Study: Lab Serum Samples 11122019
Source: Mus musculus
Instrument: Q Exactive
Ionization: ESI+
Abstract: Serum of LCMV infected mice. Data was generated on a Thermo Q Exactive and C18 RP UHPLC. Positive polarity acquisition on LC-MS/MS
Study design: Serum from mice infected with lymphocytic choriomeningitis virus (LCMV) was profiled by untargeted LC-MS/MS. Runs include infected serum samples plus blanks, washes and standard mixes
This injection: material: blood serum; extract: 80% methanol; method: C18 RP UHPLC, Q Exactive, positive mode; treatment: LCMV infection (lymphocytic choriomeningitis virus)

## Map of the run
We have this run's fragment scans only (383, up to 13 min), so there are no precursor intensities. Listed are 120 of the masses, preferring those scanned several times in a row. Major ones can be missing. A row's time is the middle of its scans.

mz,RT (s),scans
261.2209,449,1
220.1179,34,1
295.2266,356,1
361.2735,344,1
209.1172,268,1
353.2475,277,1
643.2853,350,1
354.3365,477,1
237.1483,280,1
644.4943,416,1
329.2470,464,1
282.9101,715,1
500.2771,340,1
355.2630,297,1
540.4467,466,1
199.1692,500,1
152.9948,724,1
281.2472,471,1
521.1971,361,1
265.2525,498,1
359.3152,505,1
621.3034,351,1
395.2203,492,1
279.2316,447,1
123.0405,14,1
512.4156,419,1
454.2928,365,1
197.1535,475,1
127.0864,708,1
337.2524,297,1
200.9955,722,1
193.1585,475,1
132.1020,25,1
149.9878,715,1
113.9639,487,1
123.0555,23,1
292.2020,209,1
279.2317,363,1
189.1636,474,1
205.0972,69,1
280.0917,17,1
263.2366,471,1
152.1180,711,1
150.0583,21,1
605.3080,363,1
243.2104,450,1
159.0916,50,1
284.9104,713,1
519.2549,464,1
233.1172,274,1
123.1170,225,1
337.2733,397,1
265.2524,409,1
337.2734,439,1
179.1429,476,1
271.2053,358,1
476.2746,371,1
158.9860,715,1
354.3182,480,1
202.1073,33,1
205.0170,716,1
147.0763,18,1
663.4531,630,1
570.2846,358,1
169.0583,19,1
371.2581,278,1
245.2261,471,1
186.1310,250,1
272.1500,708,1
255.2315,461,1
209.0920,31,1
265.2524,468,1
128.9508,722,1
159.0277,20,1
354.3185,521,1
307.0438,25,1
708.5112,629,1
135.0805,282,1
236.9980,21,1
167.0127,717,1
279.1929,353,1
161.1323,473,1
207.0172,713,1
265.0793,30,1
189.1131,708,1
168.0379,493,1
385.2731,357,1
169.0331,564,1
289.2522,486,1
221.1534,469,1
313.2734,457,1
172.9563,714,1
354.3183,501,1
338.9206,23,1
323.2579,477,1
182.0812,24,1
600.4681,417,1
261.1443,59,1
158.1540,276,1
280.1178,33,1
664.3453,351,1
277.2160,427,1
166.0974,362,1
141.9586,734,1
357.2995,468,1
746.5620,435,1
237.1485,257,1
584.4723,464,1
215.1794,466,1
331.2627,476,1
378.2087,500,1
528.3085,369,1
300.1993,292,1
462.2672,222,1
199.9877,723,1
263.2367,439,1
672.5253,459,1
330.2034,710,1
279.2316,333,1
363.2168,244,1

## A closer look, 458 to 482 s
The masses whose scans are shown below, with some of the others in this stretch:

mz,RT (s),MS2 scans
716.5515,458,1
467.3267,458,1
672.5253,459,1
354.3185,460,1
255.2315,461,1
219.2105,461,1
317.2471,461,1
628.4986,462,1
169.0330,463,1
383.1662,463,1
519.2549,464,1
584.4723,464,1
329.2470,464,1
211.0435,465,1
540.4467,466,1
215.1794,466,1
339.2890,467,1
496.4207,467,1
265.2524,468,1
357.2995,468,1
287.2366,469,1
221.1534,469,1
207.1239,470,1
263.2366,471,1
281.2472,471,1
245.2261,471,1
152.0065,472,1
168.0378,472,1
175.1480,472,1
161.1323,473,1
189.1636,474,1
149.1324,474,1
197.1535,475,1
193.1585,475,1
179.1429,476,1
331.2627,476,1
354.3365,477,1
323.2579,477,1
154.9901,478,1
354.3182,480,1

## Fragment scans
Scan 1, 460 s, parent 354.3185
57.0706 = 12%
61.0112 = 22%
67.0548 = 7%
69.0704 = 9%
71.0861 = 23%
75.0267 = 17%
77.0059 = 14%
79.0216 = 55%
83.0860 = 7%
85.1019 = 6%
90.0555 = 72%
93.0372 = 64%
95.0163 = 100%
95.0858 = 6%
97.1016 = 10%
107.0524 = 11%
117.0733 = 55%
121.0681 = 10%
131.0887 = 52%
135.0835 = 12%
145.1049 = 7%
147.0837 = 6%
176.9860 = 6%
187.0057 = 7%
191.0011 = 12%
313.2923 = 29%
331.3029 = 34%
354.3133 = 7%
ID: Low-mass fragments fit 97.1016 C7H13+, 95.0858 C7H11+, 90.0555 C3H8NO2+, 85.1019 C6H13+, 83.0860 C6H11+, 71.0861 C5H11+, 69.0704 C5H9+, 67.0548 C5H7+.

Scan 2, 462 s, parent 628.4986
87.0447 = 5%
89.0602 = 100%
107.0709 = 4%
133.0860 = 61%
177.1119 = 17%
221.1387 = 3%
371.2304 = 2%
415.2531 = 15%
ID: Tentatively CCCCCCCCCCCCCCOCCOCCOCCOCCOCCOCCOCCOCCOCCO or a related isomer (C32H66O10, [M+NH4]+). Likely class: Organooxygen compounds.
Assigned peaks:
- 87.0447 C4H7O2+
- 89.0602 C4H9O2+
- 107.0709 C4H11O3+
- 133.0860 C6H13O3+
- 177.1119 C8H17O4+
- 415.2531 C18H39O10+

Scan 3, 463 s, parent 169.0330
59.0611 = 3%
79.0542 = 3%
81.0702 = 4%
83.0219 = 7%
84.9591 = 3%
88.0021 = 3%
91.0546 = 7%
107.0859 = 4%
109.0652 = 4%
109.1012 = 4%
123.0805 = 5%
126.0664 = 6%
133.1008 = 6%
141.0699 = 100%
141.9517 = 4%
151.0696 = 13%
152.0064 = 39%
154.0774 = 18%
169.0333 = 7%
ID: Best ion formula, uncertain: C3H6N4NaO3+.

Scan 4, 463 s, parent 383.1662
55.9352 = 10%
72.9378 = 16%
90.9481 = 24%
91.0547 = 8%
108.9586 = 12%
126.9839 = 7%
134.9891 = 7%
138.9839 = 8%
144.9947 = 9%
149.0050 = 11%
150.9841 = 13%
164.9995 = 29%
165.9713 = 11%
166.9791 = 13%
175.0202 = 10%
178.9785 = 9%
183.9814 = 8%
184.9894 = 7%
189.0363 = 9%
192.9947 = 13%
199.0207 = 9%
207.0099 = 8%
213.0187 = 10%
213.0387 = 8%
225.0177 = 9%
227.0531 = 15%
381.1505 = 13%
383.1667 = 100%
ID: Probably not a sample metabolite as such: iron adduct ion, FeC14H35N2O4S+.

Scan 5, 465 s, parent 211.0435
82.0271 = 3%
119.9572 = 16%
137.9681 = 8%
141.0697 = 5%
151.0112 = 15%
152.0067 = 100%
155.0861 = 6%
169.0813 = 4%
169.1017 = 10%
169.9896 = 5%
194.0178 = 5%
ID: Formula candidates: C6H16BrN2O+ 0.09.

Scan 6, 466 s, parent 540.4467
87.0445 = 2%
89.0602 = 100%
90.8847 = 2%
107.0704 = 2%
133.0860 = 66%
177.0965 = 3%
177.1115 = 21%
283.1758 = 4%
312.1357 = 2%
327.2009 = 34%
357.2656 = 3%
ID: Tentatively CCCCCCCCCCCCCCOCCOCCOCCOCCOCCOCCOCCO or a related isomer (C28H58O8, [M+NH4]+).
Assigned peaks:
- 327.2009 C14H31O8+

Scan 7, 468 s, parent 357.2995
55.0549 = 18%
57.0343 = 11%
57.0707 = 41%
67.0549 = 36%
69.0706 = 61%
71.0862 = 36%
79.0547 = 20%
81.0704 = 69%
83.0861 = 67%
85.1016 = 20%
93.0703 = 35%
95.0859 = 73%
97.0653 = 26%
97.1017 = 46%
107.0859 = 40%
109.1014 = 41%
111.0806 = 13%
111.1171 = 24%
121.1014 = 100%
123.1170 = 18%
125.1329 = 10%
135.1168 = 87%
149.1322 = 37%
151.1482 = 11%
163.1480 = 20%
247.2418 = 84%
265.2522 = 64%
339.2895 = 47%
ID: Tentatively the lipid MG 18:1 (C21H40O4, [M+H]+).
Assigned peaks:
- 55.0549 C4H7+
- 57.0343 C3H5O+
- 57.0707 C4H9+
- 67.0549 C5H7+
- 69.0706 C5H9+
- 71.0862 C5H11+
- 79.0547 C6H7+
- 81.0704 C6H9+
- 83.0861 C6H11+
- 85.1016 C6H13+
- 93.0703 C7H9+
- 95.0859 C7H11+
- 97.0653 C6H9O+
- 97.1017 C7H13+
- 107.0859 C8H11+
- 109.1014 C8H13+
- 111.0806 C7H11O+
- 111.1171 C8H15+
- 121.1014 C9H13+
- 123.1170 C9H15+
- 125.1329 C9H17+
- 135.1168 C10H15+
- 149.1322 C11H17+
- 151.1482 C11H19+
- 163.1480 C12H19+
- 247.2418 C18H31+
- 265.2522 C18H33O+ (loss of C3H8O3)
- 339.2895 C21H39O3+ (loss of H2O)

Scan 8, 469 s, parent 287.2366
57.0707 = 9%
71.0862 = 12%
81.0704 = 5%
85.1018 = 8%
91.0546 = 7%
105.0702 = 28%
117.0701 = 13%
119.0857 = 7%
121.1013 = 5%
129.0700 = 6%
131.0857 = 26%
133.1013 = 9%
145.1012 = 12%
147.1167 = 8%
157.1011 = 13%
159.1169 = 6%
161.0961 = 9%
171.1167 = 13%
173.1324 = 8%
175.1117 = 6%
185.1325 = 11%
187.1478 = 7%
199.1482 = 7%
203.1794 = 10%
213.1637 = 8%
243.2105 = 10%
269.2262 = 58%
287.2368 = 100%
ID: Ion C20H31O+, likely [M+H-H2O]+ of C20H32O2; structure open.
Assigned peaks:
- 57.0707 C4H9+
- 71.0862 C5H11+
- 81.0704 C6H9+
- 85.1018 C6H13+
- 91.0546 C7H7+ (loss of C13H24O)
- 105.0702 C8H9+ (loss of C12H22O)
- 117.0701 C9H9+ (loss of C11H22O)
- 119.0857 C9H11+ (loss of C11H20O)
- 121.1013 C9H13+ (loss of C11H18O)
- 129.0700 C10H9+ (loss of C10H22O)
- 131.0857 C10H11+ (loss of C10H20O)
- 133.1013 C10H13+ (loss of C10H18O)
- 145.1012 C11H13+ (loss of C9H18O)
- 147.1167 C11H15+ (loss of C9H16O)
- 157.1011 C12H13+ (loss of C8H18O)
- 159.1169 C12H15+ (loss of C8H16O)
- 161.0961 C11H13O+ (loss of C9H18)
- 171.1167 C13H15+ (loss of C7H16O)
- 173.1324 C13H17+ (loss of C7H14O)
- 175.1117 C12H15O+ (loss of C8H16)
- 185.1325 C14H17+ (loss of C6H14O)
- 187.1478 C14H19+ (loss of C6H12O)
- 199.1482 C15H19+ (loss of C5H12O)
- 203.1794 C15H23+ (loss of C5H8O)
- 213.1637 C16H21+ (loss of C4H10O)
- 243.2105 C18H27+ (loss of C2H4O)
- 269.2262 C20H29+ (loss of H2O)
- 287.2368 C20H31O+ (precursor)

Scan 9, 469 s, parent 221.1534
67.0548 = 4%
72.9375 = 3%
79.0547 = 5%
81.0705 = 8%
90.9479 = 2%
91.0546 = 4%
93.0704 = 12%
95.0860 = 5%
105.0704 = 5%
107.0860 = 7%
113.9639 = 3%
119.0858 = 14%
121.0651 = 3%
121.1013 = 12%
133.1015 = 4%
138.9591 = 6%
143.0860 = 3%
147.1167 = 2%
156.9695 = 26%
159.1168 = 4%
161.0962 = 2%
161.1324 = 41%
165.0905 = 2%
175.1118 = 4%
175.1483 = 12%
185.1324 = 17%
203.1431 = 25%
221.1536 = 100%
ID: Ion C14H21O2+, likely [M+H]+ of C14H20O2; structure open.
Assigned peaks:
- 67.0548 C5H7+ (loss of C9H14O2)
- 79.0547 C6H7+ (loss of C8H14O2)
- 81.0705 C6H9+ (loss of C8H12O2)
- 91.0546 C7H7+ (loss of C7H14O2)
- 93.0704 C7H9+ (loss of C7H12O2)
- 95.0860 C7H11+ (loss of C7H10O2)
- 105.0704 C8H9+ (loss of C6H12O2)
- 107.0860 C8H11+ (loss of C6H10O2)
- 119.0858 C9H11+ (loss of C5H10O2)
- 121.0651 C8H9O+ (loss of C6H12O)
- 121.1013 C9H13+ (loss of C5H8O2)
- 133.1015 C10H13+ (loss of C4H8O2)
- 143.0860 C11H11+
- 147.1167 C11H15+ (loss of C3H6O2)
- 159.1168 C12H15+ (loss of C2H6O2)
- 161.0962 C11H13O+ (loss of C3H8O)
- 161.1324 C12H17+ (loss of C2H4O2)
- 165.0905 C10H13O2+ (loss of C4H8)
- 175.1118 C12H15O+ (loss of C2H6O)
- 175.1483 C13H19+ (loss of CH2O2)
- 185.1324 C14H17+ (loss of 2 H2O)
- 203.1431 C14H19O+ (loss of H2O)
- 221.1536 C14H21O2+ (precursor)
Possible structures for C14H20O2 [M+H]+ (probability):
- C=C1CCCC2(C)CC3OC(=O)CC3CC12: 13%
- something else: 87%

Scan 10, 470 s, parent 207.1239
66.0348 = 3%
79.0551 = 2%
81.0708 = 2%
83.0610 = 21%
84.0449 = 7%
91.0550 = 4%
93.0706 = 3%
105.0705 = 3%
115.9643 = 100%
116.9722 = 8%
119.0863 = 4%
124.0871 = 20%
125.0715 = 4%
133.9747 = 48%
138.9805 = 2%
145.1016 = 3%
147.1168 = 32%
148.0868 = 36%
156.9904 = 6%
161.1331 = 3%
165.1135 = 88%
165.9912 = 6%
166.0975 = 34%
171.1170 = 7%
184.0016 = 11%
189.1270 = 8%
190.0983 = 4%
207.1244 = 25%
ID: The ion is C10H15N4O+.
Assigned peaks:
- 83.0610 C4H7N2+ (loss of C6H8N2O)
- 84.0449 C4H6NO+ (loss of C6H9N3)
- 124.0871 C6H10N3+ (loss of C4H5NO)
- 148.0868 C8H10N3+ (loss of C2H5NO)
- 165.1135 C8H13N4+ (loss of C2H2O)
- 166.0975 C8H12N3O+ (loss of C2H3N)
- 207.1244 C10H15N4O+ (precursor)

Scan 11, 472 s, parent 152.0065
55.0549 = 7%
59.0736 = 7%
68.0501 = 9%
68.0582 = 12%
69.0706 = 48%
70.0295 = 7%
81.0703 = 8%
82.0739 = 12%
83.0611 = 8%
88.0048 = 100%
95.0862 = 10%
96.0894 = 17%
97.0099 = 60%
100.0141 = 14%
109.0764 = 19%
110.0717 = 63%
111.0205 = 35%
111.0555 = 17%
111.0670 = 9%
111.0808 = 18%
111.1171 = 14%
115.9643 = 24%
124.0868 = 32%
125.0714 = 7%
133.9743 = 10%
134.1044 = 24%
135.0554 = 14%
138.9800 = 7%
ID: Best ion formula, uncertain: C3H3N3NaO3+. This ion alone may not settle the call. Much of the strong signal is not assigned to this ion.

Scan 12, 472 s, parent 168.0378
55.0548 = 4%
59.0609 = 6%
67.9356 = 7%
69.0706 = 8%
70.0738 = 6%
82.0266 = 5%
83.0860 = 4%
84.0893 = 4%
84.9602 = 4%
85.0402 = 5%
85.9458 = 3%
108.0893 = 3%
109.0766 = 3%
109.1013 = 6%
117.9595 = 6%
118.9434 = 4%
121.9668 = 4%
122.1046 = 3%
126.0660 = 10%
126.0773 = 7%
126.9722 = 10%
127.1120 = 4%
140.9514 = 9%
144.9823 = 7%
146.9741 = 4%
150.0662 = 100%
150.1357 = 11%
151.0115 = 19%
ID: Precursor loses NH3 to 151.0115. Low-mass fragments fit 59.0609 C2H7N2+.

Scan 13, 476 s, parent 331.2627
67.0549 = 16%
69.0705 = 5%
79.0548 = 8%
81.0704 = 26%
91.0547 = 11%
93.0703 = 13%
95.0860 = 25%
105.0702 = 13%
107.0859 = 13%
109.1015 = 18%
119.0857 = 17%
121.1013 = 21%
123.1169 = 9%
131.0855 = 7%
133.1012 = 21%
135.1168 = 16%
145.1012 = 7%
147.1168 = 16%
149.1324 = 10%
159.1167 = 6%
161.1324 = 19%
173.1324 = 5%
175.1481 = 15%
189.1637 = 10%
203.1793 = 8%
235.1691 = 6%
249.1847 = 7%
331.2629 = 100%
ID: Tentatively the lipid FA 22:4;O (C22H36O3, [M+H-H2O]+).
Assigned peaks:
- 67.0549 C5H7+
- 69.0705 C5H9+
- 79.0548 C6H7+
- 81.0704 C6H9+
- 91.0547 C7H7+
- 93.0703 C7H9+
- 95.0860 C7H11+
- 105.0702 C8H9+
- 107.0859 C8H11+
- 109.1015 C8H13+
- 119.0857 C9H11+
- 121.1013 C9H13+
- 123.1169 C9H15+
- 131.0855 C10H11+
- 133.1012 C10H13+ (loss of C12H22O2)
- 135.1168 C10H15+ (loss of C12H20O2)
- 145.1012 C11H13+ (loss of C11H22O2)
- 147.1168 C11H15+ (loss of C11H20O2)
- 149.1324 C11H17+ (loss of C11H18O2)
- 159.1167 C12H15+ (loss of C10H20O2)
- 161.1324 C12H17+ (loss of C10H18O2)
- 173.1324 C13H17+ (loss of C9H18O2)
- 175.1481 C13H19+ (loss of C9H16O2)
- 189.1637 C14H21+ (loss of C8H14O2)
- 203.1793 C15H23+ (loss of C7H12O2)
- 235.1691 C15H23O2+ (loss of C7H12)
- 249.1847 C16H25O2+ (loss of C6H10)
- 331.2629 C22H35O2+ (precursor)

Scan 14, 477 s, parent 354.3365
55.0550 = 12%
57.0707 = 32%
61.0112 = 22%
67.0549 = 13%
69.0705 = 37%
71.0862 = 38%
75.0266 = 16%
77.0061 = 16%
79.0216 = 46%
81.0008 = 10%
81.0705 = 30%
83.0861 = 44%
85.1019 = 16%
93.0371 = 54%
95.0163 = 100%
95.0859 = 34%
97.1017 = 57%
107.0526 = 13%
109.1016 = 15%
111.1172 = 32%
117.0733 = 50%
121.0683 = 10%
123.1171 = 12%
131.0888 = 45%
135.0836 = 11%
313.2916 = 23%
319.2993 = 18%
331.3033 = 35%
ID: Best ion formula, uncertain: C22H44NO2+. Much of the strong signal is not assigned to this ion.

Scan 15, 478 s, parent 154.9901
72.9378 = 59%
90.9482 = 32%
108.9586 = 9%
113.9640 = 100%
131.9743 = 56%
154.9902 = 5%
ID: Reads as inorganic or metal-containing ion.

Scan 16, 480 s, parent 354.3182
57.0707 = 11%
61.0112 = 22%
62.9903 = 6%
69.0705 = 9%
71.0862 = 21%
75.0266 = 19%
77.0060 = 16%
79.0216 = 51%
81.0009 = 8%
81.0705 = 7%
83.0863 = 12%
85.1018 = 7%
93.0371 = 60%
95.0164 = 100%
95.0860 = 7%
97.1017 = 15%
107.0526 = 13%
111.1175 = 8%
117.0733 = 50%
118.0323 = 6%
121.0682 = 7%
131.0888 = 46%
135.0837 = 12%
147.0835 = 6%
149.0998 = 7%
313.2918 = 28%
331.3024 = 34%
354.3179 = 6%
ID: Low-mass fragments fit 111.1175 C8H15+, 97.1017 C7H13+, 95.0860 C7H11+, 85.1018 C6H13+, 81.0705 C6H9+, 71.0862 C5H11+, 69.0705 C5H9+.

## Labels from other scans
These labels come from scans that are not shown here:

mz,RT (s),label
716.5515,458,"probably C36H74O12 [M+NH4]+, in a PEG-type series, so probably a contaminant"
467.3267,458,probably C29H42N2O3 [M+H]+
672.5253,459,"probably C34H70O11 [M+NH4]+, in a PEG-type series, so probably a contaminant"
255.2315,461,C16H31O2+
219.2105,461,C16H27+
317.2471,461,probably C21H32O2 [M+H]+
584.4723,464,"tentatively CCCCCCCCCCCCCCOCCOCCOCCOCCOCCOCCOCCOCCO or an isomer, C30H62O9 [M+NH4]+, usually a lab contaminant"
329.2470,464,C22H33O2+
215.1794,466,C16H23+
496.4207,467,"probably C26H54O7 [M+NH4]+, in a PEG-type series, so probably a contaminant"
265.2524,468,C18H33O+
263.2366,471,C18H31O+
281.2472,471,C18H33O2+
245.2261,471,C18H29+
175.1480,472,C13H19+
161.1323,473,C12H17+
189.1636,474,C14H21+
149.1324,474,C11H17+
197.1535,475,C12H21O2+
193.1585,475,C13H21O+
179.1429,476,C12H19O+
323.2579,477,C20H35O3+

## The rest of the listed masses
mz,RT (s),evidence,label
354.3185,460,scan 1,no label
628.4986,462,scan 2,"tentatively CCCCCCCCCCCCCCOCCOCCOCCOCCOCCOCCOCCOCCOCCO or an isomer, C32H66O10 [M+NH4]+, usually a lab contaminant"
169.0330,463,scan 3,tentatively C3H6N4NaO3+
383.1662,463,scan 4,probably an iron adduct ion
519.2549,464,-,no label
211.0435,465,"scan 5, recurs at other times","no label (perhaps background, or a peak's tail)"
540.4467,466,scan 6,"tentatively CCCCCCCCCCCCCCOCCOCCOCCOCCOCCOCCOCCO or an isomer, C28H58O8 [M+NH4]+, usually a lab contaminant"
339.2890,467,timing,probably [M+H-H2O]+ of the molecule that gives 357.2995 (tentatively MG 18:1)
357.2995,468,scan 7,"tentatively MG 18:1, C21H40O4 [M+H]+"
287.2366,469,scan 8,probably C20H32O2 [M+H-H2O]+
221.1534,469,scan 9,probably C14H20O2 [M+H]+
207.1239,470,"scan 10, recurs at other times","C10H15N4O+ (perhaps background, or a peak's tail)"
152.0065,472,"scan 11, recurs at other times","tentatively C3H3N3NaO3+ (the spectrum may be mixed) (perhaps background, or a peak's tail)"
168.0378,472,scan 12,no label
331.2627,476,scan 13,"tentatively FA 22:4;O, C22H36O3 [M+H-H2O]+"
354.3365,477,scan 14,tentatively C22H44NO2+ (the spectrum may be mixed)
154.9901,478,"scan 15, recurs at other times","probably an inorganic or metal-containing ion (perhaps background, or a peak's tail)"
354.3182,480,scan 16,no label

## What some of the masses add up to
- At 468 s, 2 masses probably come from one molecule, tentatively MG 18:1 (C21H40O4): 357.2995 [M+H]+ and 339.2890 [M+H-H2O]+.